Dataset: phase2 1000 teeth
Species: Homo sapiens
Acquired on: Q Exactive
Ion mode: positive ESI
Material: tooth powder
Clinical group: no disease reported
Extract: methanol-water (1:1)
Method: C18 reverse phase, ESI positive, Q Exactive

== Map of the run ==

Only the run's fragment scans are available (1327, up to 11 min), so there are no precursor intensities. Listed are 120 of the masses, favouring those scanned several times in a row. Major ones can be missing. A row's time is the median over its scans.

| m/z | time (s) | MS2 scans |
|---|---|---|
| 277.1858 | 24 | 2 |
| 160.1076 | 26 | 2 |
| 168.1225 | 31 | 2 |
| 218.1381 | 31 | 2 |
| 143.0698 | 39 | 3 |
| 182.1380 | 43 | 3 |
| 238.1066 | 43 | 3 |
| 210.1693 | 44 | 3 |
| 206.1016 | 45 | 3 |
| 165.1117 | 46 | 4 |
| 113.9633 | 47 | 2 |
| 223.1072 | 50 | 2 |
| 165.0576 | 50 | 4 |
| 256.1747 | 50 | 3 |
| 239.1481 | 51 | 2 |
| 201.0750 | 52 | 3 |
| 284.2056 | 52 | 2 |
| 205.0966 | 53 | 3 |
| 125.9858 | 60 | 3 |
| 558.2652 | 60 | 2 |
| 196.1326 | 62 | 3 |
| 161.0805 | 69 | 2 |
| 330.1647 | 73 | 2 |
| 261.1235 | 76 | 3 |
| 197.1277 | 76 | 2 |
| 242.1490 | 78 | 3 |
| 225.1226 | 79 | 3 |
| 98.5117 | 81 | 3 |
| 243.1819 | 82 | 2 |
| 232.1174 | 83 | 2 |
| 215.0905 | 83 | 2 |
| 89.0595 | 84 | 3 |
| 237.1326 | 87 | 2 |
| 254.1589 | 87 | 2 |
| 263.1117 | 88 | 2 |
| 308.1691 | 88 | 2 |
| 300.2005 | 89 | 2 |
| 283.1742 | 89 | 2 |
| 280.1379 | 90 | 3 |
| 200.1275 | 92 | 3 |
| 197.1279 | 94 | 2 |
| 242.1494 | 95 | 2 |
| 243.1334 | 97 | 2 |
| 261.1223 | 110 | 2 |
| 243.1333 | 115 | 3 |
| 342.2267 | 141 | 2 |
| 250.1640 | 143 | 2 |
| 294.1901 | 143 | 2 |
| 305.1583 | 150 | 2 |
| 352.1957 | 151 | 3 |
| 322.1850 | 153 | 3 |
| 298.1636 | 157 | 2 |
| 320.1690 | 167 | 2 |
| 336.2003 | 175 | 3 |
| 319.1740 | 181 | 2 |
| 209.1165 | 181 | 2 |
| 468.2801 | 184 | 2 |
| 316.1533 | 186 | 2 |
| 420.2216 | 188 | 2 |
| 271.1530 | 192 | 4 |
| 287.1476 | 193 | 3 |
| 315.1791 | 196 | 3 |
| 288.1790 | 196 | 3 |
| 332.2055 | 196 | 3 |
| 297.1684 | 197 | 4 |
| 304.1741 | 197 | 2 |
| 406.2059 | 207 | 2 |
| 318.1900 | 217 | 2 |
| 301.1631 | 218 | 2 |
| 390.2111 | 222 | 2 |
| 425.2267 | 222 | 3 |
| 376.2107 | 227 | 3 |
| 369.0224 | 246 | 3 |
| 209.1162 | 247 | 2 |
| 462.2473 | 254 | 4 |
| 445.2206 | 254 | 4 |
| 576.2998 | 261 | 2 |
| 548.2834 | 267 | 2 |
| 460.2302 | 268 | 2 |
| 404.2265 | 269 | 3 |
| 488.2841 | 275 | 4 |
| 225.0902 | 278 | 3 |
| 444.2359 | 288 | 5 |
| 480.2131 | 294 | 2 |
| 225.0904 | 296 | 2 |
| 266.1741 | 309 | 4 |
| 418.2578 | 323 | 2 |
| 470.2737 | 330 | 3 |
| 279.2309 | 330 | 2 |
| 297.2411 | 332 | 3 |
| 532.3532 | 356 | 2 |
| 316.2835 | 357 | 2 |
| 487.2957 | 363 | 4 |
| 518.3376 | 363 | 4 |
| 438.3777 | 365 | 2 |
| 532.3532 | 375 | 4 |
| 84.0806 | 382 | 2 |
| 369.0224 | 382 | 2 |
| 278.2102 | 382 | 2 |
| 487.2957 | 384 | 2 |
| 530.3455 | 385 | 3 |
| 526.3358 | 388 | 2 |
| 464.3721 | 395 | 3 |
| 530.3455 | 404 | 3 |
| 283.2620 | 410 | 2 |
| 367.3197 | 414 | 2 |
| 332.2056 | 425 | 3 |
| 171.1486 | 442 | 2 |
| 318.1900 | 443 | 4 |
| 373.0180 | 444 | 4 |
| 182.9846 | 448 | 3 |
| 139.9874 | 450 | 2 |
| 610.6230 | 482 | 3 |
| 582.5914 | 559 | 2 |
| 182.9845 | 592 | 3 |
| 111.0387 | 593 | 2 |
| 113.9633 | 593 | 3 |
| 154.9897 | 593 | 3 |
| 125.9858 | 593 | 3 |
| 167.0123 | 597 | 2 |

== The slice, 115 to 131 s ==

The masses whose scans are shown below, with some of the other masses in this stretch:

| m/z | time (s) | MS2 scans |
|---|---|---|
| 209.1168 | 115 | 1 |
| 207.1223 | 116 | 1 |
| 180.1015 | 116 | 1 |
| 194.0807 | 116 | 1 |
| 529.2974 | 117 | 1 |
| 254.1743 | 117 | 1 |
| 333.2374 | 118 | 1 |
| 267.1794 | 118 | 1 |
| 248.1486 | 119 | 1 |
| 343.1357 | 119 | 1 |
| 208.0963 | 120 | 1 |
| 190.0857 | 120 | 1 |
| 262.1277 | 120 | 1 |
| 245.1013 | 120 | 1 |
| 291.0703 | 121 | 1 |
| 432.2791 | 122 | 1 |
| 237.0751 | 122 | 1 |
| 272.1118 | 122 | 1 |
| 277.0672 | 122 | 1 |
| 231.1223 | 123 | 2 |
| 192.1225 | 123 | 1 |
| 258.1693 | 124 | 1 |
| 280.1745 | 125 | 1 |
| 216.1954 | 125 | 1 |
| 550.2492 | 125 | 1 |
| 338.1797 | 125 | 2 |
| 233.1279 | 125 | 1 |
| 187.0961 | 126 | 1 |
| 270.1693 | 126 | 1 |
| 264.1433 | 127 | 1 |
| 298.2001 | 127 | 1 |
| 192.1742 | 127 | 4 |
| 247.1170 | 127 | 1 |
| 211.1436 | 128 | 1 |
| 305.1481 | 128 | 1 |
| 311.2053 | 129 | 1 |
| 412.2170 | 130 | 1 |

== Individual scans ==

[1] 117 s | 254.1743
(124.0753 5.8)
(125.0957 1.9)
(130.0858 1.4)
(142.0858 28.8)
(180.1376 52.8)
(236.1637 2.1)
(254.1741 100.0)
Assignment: C14H24NO3+; most likely C14H23NO3 as [M+H]+. No structure assigned. Confidence 0.94. Class: Carboxylic acids and derivatives.
Fragment ions: 124.0753 C7H10NO+ | 142.0858 C7H12NO2+ | 180.1376 C11H18NO+ (C3H6O2 lost) | 254.1741 C14H24NO3+ precursor
Structure candidates for C14H23NO3 [M+H]+, most likely first: CCOC(=O)CN=C1CC2CC(C1(C)O)C2(C)C (0.46) | other (0.54)

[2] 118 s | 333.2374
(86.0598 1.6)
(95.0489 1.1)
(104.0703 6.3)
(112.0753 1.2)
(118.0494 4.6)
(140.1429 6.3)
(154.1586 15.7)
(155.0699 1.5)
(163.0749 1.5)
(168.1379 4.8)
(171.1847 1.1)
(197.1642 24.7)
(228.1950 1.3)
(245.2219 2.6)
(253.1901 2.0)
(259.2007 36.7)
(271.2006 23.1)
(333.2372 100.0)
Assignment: C16H33N2O5+; most likely C16H32N2O5 as [M+H]+. No structure assigned. Confidence 0.94.
Fragment ions: 86.0598 C4H8NO+ | 104.0703 C4H10NO2+ | 118.0494 C4H8NO3+ | 140.1429 C9H18N+ | 154.1586 C10H20N+ | 155.0699 C8H11O3+ | 163.0749 C10H11O2+ | 168.1379 C10H18NO+ | 197.1642 C11H21N2O+ | 245.2219 C13H29N2O2+ (C3H4O3 lost) | 253.1901 C14H25N2O2+ | 259.2007 C13H27N2O3+ (C3H6O2 lost) | 271.2006 C14H27N2O3+ (C2H6O2 lost) | 333.2372 C16H33N2O5+ precursor

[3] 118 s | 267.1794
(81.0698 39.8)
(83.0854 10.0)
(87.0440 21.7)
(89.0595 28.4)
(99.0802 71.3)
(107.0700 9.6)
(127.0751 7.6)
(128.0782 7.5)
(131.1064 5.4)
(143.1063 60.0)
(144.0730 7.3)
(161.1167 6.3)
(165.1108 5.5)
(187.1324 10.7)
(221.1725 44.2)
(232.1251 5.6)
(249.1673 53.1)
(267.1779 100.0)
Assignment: C12H27O6+; most likely C12H26O6 as [M+H]+. No structure assigned. Confidence 0.96. Class: Organooxygen compounds.
Fragment ions: 81.0698 C6H9+ | 83.0854 C6H11+ | 87.0440 C4H7O2+ | 89.0595 C4H9O2+ | 99.0802 C6H11O+ | 107.0700 C4H11O3+ | 127.0751 C7H11O2+ | 131.1064 C7H15O2+ | 143.1063 C8H15O2+ | 161.1167 C8H17O3+ | 165.1108 C7H17O4+ | 187.1324 C10H19O3+ | 267.1779 C12H27O6+ precursor
Structure candidates for C12H26O6 [M+H]+, most likely first: CCC(CO)(COCCO)COCCOCCO (in silico) (0.09) | 2-[2,2-bis(2-hydroxyethoxymethyl)butoxy]ethanol, CCC(COCCO)(COCCO)COCCO (0.03) | other (0.88)

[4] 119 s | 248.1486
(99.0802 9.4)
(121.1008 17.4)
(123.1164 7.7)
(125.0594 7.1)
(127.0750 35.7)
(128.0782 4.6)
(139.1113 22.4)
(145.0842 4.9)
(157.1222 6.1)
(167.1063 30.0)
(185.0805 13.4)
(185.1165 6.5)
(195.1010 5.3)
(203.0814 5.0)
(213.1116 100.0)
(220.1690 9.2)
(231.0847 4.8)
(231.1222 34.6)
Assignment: C11H22NO5+; most likely C11H18O5 as [M+NH4]+. No structure assigned. Confidence 0.98.
Fragment ions: 99.0802 C6H11O+ | 121.1008 C9H13+ | 123.1164 C9H15+ | 125.0594 C7H9O2+ | 127.0750 C7H11O2+ | 139.1113 C9H15O+ | 157.1222 C9H17O2+ (C2H5NO3 lost) | 167.1063 C10H15O2+ | 185.0805 C9H13O4+ | 185.1165 C10H17O3+ (CH5NO2 lost) | 195.1010 C11H15O3+ (2 H2O + NH3 lost) | 213.1116 C11H17O4+ (H2O + NH3 lost) | 231.1222 C11H19O5+ (NH3 lost)

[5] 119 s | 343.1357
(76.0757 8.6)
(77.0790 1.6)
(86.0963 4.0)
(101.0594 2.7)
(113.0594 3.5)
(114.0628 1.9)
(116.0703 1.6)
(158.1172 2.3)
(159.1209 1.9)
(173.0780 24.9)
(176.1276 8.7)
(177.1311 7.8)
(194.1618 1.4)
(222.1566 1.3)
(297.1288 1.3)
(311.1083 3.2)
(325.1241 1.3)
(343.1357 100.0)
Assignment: Low-mass fragments fit 158.1172 C8H16NO2+, 116.0703 C5H10NO2+, 113.0594 C6H9O2+, 101.0594 C5H9O2+, 86.0963 C5H12N+, 76.0757 C3H10NO+. Possible markers: 86.0963 (leucine or isoleucine immonium).

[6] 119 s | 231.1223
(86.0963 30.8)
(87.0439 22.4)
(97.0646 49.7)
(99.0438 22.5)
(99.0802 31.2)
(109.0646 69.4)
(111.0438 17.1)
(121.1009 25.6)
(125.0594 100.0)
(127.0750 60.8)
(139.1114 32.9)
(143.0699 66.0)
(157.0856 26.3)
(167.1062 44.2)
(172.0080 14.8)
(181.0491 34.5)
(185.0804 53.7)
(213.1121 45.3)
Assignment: Appears at about the same time as scan 4, and the two masses fit one molecule, C11H18O5, as [M+NH4]+ there and [M+H]+ here. From this scan alone: Losses from the precursor: H2O to 213.1121, C2H6O to 185.0804, CH2O2 + H2O to 167.1062, C5H8O4 to 99.0802. Low-mass fragments fit 157.0856 C8H13O3+, 143.0699 C7H11O3+, 139.1114 C9H15O+, 127.0750 C7H11O2+, 125.0594 C7H9O2+, 121.1009 C9H13+, 111.0438 C6H7O2+, 109.0646 C7H9O+, 99.0802 C6H11O+, 99.0438 C5H7O2+, 97.0646 C6H9O+, 87.0439 C4H7O2+, 86.0963 C5H12N+. Possible markers: 86.0963 (leucine or isoleucine immonium).

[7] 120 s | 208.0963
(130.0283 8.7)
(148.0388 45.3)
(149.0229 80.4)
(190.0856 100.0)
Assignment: C11H14NO3+; most likely C11H13NO3 as [M+H]+. No structure assigned. Confidence 0.90.
Fragment ions: 148.0388 C8H6NO2+ (C3H8O lost) | 149.0229 C8H5O3+ (C3H9N lost) | 190.0856 C11H12NO2+ (H2O lost)
Structure candidates for C11H13NO3 [M+H]+, most likely first: 2-(propylcarbamoyl)benzoic acid, CCCNC(=O)c1ccccc1C(=O)O (0.07) | 2-(propan-2-ylcarbamoyl)benzoic acid, CC(C)NC(=O)c1ccccc1C(=O)O (0.03) | other (0.90)

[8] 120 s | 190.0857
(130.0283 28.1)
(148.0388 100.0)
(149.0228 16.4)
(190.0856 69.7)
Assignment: Comes out with scan 7, and the two masses fit one molecule, C11H13NO3, as [M+H]+ there and [M+H-H2O]+ here. So this ion is probably C11H12NO2+.
Fragment ions: 148.0388 C8H6NO2+ (C3H6 lost) | 190.0856 C11H12NO2+ precursor
Structure candidates, most likely first: 2-propan-2-ylisoindole-1,3-dione, CC(C)N1C(=O)c2ccccc2C1=O as [M+H]+ (0.08) | 2-(propylcarbamoyl)benzoic acid, CCCNC(=O)c1ccccc1C(=O)O as [M+H-H2O]+ (0.06) | 2-propylisoindole-1,3-dione, CCCN1C(=O)c2ccccc2C1=O as [M+H]+ (0.05) | other (0.81)

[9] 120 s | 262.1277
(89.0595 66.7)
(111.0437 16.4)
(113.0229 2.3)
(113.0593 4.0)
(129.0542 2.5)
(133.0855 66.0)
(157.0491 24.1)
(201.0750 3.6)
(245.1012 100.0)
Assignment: The ion is C11H20NO6+. Confidence 0.98.
Fragment ions: 89.0595 C4H9O2+ | 111.0437 C6H7O2+ | 113.0593 C6H9O2+ | 133.0855 C6H13O3+ | 157.0491 C7H9O4+ | 245.1012 C11H17O6+ (NH3 lost)

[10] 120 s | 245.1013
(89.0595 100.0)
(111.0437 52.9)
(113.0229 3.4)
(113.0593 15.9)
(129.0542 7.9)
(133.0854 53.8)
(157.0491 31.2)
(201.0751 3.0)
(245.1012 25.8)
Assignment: Best ion formula, uncertain: C11H17O6+. Confidence 0.51.
Fragment ions: 89.0595 C4H9O2+ | 111.0437 C6H7O2+ | 113.0593 C6H9O2+ | 129.0542 C6H9O3+ | 133.0854 C6H13O3+ | 157.0491 C7H9O4+ (C4H8O2 lost) | 245.1012 C11H17O6+ precursor

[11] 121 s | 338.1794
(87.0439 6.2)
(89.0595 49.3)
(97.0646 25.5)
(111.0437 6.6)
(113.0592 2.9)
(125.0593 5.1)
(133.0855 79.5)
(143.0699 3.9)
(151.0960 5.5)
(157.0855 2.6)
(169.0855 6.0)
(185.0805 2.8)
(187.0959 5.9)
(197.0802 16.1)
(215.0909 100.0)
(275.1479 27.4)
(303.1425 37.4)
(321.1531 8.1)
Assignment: C14H28NO8+; most likely C14H24O8 as [M+NH4]+. No structure assigned. Confidence 0.97.
Fragment ions: 87.0439 C4H7O2+ | 89.0595 C4H9O2+ | 97.0646 C6H9O+ | 111.0437 C6H7O2+ | 125.0593 C7H9O2+ | 133.0855 C6H13O3+ | 151.0960 C6H15O4+ | 169.0855 C9H13O3+ | 187.0959 C9H15O4+ | 275.1479 C13H23O6+ (CH5NO2 lost) | 303.1425 C14H23O7+ (H2O + NH3 lost) | 321.1531 C14H25O8+ (NH3 lost)

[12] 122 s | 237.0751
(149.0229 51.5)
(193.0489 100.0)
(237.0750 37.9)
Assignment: The ion is C12H13O5+. Confidence 0.97.
Fragment ions: 149.0229 C8H5O3+ (C4H8O2 lost) | 193.0489 C10H9O4+ (C2H4O lost) | 237.0750 C12H13O5+ precursor
Structure candidates, most likely first: Bis(2-Hydroxyethyl) terephthalate, O=C(OCCO)c1ccc(C(=O)OCCO)cc1 as [M+H-H2O]+ (0.25) | O=C1OCCOCCOC(=O)c2ccccc21 as [M+H]+ (0.08) | O=C1OCCOCCOC(=O)c2cccc1c2 as [M+H]+ (0.07) | O=C1OCCOCCOC(=O)c2ccc1cc2 as [M+H]+ (0.07) | other (0.53)

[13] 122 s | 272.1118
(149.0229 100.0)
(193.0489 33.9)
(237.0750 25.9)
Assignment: The ion is C12H18NO6+. Confidence 0.99.
Fragment ions: 149.0229 C8H5O3+ | 193.0489 C10H9O4+ | 237.0750 C12H13O5+ (H2O + NH3 lost)
Structure candidates for C12H14O6 [M+NH4]+, most likely first: Bis(2-Hydroxyethyl) terephthalate, O=C(OCCO)c1ccc(C(=O)OCCO)cc1 (0.08) | 2-[2-(2-hydroxyethoxy)ethoxycarbonyl]benzoic acid, O=C(O)c1ccccc1C(=O)OCCOCCO (0.05) | 4-[2-(2-hydroxyethoxy)ethoxycarbonyl]benzoic acid, O=C(O)c1ccc(C(=O)OCCOCCO)cc1 (0.04) | other (0.83)

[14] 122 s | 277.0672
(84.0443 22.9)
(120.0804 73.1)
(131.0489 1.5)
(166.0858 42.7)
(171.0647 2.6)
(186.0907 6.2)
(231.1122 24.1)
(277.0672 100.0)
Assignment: Low-mass fragments fit 84.0443 C4H6NO+. Possible markers: 84.0443 (glutamate or glutamine fragment).

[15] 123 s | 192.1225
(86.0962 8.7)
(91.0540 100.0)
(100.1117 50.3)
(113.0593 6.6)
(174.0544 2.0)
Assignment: Best ion formula, uncertain: C8H18NO4+. Confidence 0.80.
Fragment ions: 86.0962 C5H12N+ | 91.0540 C7H7+ | 100.1117 C6H14N+ (C2H4O4 lost) | 113.0593 C6H9O2+

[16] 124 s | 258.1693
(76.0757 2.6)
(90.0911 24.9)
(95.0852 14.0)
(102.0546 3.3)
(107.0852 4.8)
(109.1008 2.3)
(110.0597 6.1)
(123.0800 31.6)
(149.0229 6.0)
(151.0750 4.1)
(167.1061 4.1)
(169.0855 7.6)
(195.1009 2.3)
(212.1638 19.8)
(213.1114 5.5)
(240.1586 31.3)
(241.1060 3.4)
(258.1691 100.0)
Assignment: The ion is C13H24NO4+. Confidence 0.99.
Fragment ions: 76.0757 C3H10NO+ | 90.0911 C4H12NO+ | 95.0852 C7H11+ | 102.0546 C4H8NO2+ | 107.0852 C8H11+ | 109.1008 C8H13+ | 110.0597 C6H8NO+ | 123.0800 C8H11O+ | 167.1061 C10H15O2+ (C3H9NO2 lost) | 169.0855 C9H13O3+ (C4H11NO lost) | 195.1009 C11H15O3+ | 212.1638 C12H22NO2+ (CH2O2 lost) | 213.1114 C11H17O4+ (C2H7N lost) | 240.1586 C13H22NO3+ (H2O lost) | 258.1691 C13H24NO4+ precursor

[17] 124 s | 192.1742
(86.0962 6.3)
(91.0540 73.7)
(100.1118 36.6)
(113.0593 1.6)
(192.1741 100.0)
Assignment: [M]+ of C13H22N; a weak lead is Benzyl-triethylammonium, CC[N+](CC)(CC)Cc1ccccc1 or something close to it. Confidence 0.68. Class: Benzene and substituted derivatives.
Fragment ions: 86.0962 C5H12N+ | 91.0540 C7H7+ | 100.1118 C6H14N+ (C7H8 lost) | 192.1741 C13H22N+ precursor
Structure candidates for C13H22N [M]+, most likely first: Benzyl-triethylammonium, CC[N+](CC)(CC)Cc1ccccc1 (0.47) | other (0.53)

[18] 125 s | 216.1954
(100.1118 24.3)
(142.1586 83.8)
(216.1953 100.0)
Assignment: C12H26NO2+; most likely C12H25NO2 as [M+H]+. No structure assigned. Confidence 0.99. Class: Carboxylic acids and derivatives.
Fragment ions: 100.1118 C6H14N+ | 142.1586 C9H20N+ (C3H6O2 lost) | 216.1953 C12H26NO2+ precursor
Structure candidates for C12H25NO2 [M+H]+, most likely first: 3-(dibutylamino)-2-methylpropanoic acid, CCCCN(CCCC)CC(C)C(=O)O (0.10) | methyl 3-(dibutylamino)propanoate, CCCCN(CCCC)CCC(=O)OC (0.05) | other (0.85)

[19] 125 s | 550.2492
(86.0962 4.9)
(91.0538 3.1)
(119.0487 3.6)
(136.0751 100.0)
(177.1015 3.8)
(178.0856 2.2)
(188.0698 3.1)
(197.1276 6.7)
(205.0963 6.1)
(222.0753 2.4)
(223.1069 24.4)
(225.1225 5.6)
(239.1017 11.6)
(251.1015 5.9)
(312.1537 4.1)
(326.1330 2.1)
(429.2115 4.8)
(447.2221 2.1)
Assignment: C25H36N5O9+; most likely C25H35N5O9 as [M+H]+. No structure assigned. Confidence 0.99.
Fragment ions: 86.0962 C5H12N+ | 136.0751 C8H10NO+ | 197.1276 C10H17N2O2+ | 205.0963 C11H13N2O2+ | 223.1069 C11H15N2O3+ | 225.1225 C11H17N2O3+ | 239.1017 C11H15N2O4+ | 251.1015 C12H15N2O4+ | 312.1537 C14H22N3O5+
Structure candidates for C25H35N5O9 [M+H]+, most likely first: CC(C)CC(NC(=O)C1CCC(=O)N1)C(=O)NC(CO)C(=O)NC(Cc1ccc(O)cc1)C(=O)NCC(=O)O (in silico) (0.12) | CCC(C)C(NC(=O)C1CCC(=O)N1)C(=O)NC(CO)C(=O)NC(Cc1ccc(O)cc1)C(=O)NCC(=O)O (in silico) (0.04) | other (0.84)

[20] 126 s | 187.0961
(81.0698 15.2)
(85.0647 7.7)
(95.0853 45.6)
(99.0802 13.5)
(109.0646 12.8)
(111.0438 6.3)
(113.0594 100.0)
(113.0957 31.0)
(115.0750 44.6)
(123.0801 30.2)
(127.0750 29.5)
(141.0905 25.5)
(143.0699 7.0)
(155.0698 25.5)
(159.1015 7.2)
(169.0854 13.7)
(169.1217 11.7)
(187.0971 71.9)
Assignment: The ion is C9H15O4+. Confidence 1.00.
Fragment ions: 81.0698 C6H9+ | 85.0647 C5H9O+ | 95.0853 C7H11+ (C2H4O4 lost) | 99.0802 C6H11O+ (C3H4O3 lost) | 109.0646 C7H9O+ (C2H6O3 lost) | 111.0438 C6H7O2+ (C3H8O2 lost) | 113.0594 C6H9O2+ (C3H6O2 lost) | 113.0957 C7H13O+ (C2H2O3 lost) | 115.0750 C6H11O2+ (C3H4O2 lost) | 123.0801 C8H11O+ (CH2O2 + H2O lost) | 127.0750 C7H11O2+ (C2H4O2 lost) | 141.0905 C8H13O2+ (CH2O2 lost) | 143.0699 C7H11O3+ (C2H4O lost) | 155.0698 C8H11O3+ (CH4O lost) | 159.1015 C8H15O3+ (CO lost) | 169.0854 C9H13O3+ (H2O lost) | 187.0971 C9H15O4+ precursor

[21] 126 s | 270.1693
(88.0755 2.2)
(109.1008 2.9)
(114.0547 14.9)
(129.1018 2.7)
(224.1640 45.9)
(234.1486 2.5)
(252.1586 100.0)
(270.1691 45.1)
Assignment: C14H24NO4+; most likely C14H23NO4 as [M+H]+. No structure assigned. Confidence 0.84.
Fragment ions: 114.0547 C5H8NO2+ | 224.1640 C13H22NO2+ (CH2O2 lost) | 252.1586 C14H22NO3+ (H2O lost) | 270.1691 C14H24NO4+ precursor
Structure candidates for C14H23NO4 [M+H]+, most likely first: O=C(O)CCCCCCCC(=O)C=CC=NCCO (0.28) | CCCCCCCC(=O)C1=C(O)C(CCO)NC1=O (0.05) | other (0.67)

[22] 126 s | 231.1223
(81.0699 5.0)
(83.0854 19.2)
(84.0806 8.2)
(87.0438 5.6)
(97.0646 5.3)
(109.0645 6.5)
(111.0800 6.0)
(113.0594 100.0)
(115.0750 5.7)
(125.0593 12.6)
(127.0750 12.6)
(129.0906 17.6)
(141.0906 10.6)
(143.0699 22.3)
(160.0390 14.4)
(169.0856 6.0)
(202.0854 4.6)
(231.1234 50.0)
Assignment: Comes out with scan 4, and the two masses fit one molecule, C11H18O5, as [M+NH4]+ there and [M+H]+ here. That would make the ion C11H19O5+.
Fragment ions: 81.0699 C6H9+ | 83.0854 C6H11+ | 87.0438 C4H7O2+ | 97.0646 C6H9O+ | 109.0645 C7H9O+ | 111.0800 C7H11O+ | 113.0594 C6H9O2+ | 115.0750 C6H11O2+ | 125.0593 C7H9O2+ | 127.0750 C7H11O2+ | 129.0906 C7H13O2+ | 141.0906 C8H13O2+ (C3H6O3 lost) | 143.0699 C7H11O3+ (C4H8O2 lost) | 169.0856 C9H13O3+ (C2H6O2 lost) | 231.1234 C11H19O5+ precursor

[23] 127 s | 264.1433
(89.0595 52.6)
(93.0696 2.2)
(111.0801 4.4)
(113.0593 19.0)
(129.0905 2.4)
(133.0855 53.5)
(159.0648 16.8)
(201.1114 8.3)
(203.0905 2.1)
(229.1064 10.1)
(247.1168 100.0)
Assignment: The ion is C11H22NO6+. Confidence 0.97.
Fragment ions: 89.0595 C4H9O2+ | 111.0801 C7H11O+ | 113.0593 C6H9O2+ | 133.0855 C6H13O3+ | 159.0648 C7H11O4+ | 201.1114 C10H17O4+ (CH5NO2 lost) | 229.1064 C11H17O5+ (H2O + NH3 lost) | 247.1168 C11H19O6+ (NH3 lost)

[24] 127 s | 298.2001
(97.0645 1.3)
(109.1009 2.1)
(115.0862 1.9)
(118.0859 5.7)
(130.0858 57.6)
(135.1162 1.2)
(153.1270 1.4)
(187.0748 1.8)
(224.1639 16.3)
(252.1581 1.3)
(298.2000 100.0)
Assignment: The ion is C16H28NO4+. Confidence 0.99.
Fragment ions: 118.0859 C5H12NO2+ | 130.0858 C6H12NO2+ | 224.1639 C13H22NO2+ (C3H6O2 lost) | 298.2000 C16H28NO4+ precursor

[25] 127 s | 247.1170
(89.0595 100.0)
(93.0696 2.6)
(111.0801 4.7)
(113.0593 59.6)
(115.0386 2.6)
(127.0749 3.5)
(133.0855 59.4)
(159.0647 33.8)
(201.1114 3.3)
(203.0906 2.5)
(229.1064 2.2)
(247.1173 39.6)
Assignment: Best ion formula, uncertain: C11H19O6+. Confidence 0.60.
Fragment ions: 89.0595 C4H9O2+ | 111.0801 C7H11O+ | 113.0593 C6H9O2+ | 133.0855 C6H13O3+ | 159.0647 C7H11O4+ (C4H8O2 lost) | 247.1173 C11H19O6+ precursor

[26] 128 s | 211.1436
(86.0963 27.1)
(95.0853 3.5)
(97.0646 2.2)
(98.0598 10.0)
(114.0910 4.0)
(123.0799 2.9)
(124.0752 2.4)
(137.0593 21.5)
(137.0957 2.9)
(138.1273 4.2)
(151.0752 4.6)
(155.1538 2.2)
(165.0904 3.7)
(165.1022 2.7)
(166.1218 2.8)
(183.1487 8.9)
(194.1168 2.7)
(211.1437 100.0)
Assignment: The ion is C11H19N2O2+. Confidence 1.00.
Fragment ions: 86.0963 C5H12N+ | 95.0853 C7H11+ | 97.0646 C6H9O+ | 98.0598 C5H8NO+ | 114.0910 C6H12NO+ (C5H7NO lost) | 123.0799 C8H11O+ (C3H8N2O lost) | 124.0752 C7H10NO+ (C4H9NO lost) | 137.0593 C8H9O2+ (C3H10N2 lost) | 137.0957 C9H13O+ (C2H6N2O lost) | 138.1273 C9H16N+ (C2H3NO2 lost) | 151.0752 C9H11O2+ (C2H8N2 lost) | 155.1538 C9H19N2+ (C2O2 lost) | 165.0904 C10H13O2+ (CH6N2 lost) | 165.1022 C9H13N2O+ (C2H6O lost) | 166.1218 C10H16NO+ (CH3NO lost) | 183.1487 C10H19N2O+ (CO lost) | 194.1168 C11H16NO2+ (NH3 lost) | 211.1437 C11H19N2O2+ precursor

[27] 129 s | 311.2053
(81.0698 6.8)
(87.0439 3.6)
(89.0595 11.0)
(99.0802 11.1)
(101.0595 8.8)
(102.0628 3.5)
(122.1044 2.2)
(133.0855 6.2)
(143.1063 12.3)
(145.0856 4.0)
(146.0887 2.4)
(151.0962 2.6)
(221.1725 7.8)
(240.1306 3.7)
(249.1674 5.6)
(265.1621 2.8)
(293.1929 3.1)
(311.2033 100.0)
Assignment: Low-mass fragments fit 151.0962 C6H15O4+, 143.1063 C8H15O2+, 133.0855 C6H13O3+, 101.0595 C5H9O2+, 99.0802 C6H11O+, 89.0595 C4H9O2+, 87.0439 C4H7O2+, 81.0698 C6H9+. Possible markers: 133.0855 (polyethylene glycol unit), 89.0595 (polyethylene glycol unit). Tentative formulas, best first: C15H27N4O3+, score 0.45.

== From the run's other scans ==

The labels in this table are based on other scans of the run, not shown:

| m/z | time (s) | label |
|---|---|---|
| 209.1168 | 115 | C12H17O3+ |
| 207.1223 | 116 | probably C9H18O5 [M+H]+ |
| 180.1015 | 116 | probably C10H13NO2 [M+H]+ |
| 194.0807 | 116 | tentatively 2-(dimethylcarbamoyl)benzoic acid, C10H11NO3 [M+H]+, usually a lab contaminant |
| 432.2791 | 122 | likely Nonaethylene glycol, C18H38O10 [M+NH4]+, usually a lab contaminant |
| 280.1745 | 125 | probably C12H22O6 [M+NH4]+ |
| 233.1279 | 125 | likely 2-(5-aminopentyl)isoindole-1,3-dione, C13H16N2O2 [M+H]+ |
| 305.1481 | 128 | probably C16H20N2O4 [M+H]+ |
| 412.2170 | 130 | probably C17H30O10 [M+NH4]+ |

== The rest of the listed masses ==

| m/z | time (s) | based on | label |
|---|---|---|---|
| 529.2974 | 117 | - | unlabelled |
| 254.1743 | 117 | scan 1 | probably C14H23NO3 [M+H]+ |
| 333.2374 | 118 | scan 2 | probably C16H32N2O5 [M+H]+ |
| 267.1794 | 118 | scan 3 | probably C12H26O6 [M+H]+ |
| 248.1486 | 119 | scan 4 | probably C11H18O5 [M+NH4]+ |
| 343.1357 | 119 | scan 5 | unlabelled |
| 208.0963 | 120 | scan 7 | probably C11H13NO3 [M+H]+ |
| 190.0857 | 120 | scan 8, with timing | probably [M+H-H2O]+ of the molecule that gives 208.0963 (C11H13NO3) |
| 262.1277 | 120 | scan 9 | C11H20NO6+ |
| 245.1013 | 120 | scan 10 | tentatively C11H17O6+ |
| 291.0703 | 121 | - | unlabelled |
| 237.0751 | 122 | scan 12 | C12H13O5+ |
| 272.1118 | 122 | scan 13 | C12H18NO6+ |
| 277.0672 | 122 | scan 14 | unlabelled |
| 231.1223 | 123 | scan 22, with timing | probably [M+H]+ of the molecule that gives 248.1486 (C11H18O5) |
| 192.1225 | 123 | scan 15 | tentatively C8H18NO4+ |
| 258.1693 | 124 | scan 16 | C13H24NO4+ |
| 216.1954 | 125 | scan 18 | probably C12H25NO2 [M+H]+ |
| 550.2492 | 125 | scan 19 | probably C25H35N5O9 [M+H]+ |
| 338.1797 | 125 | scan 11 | probably C14H24O8 [M+NH4]+ |
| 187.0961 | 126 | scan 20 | C9H15O4+ |
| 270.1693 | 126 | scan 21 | probably C14H23NO4 [M+H]+ |
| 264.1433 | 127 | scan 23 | C11H22NO6+ |
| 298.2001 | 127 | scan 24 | C16H28NO4+ |
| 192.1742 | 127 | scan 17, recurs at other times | tentatively Benzyl-triethylammonium or an isomer, C13H22N [M]+, usually a lab contaminant (perhaps background, or a peak's tail) |
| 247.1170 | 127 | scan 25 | tentatively C11H19O6+ |
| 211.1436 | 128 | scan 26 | C11H19N2O2+ |
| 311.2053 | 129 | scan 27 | unlabelled |

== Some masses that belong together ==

- At 119 s, 2 masses probably come from one molecule, C11H18O5: 248.1486 [M+NH4]+ and 231.1223 [M+H]+.
- At 120 s, 2 masses probably come from one molecule, C11H13NO3: 208.0963 [M+H]+ and 190.0857 [M+H-H2O]+.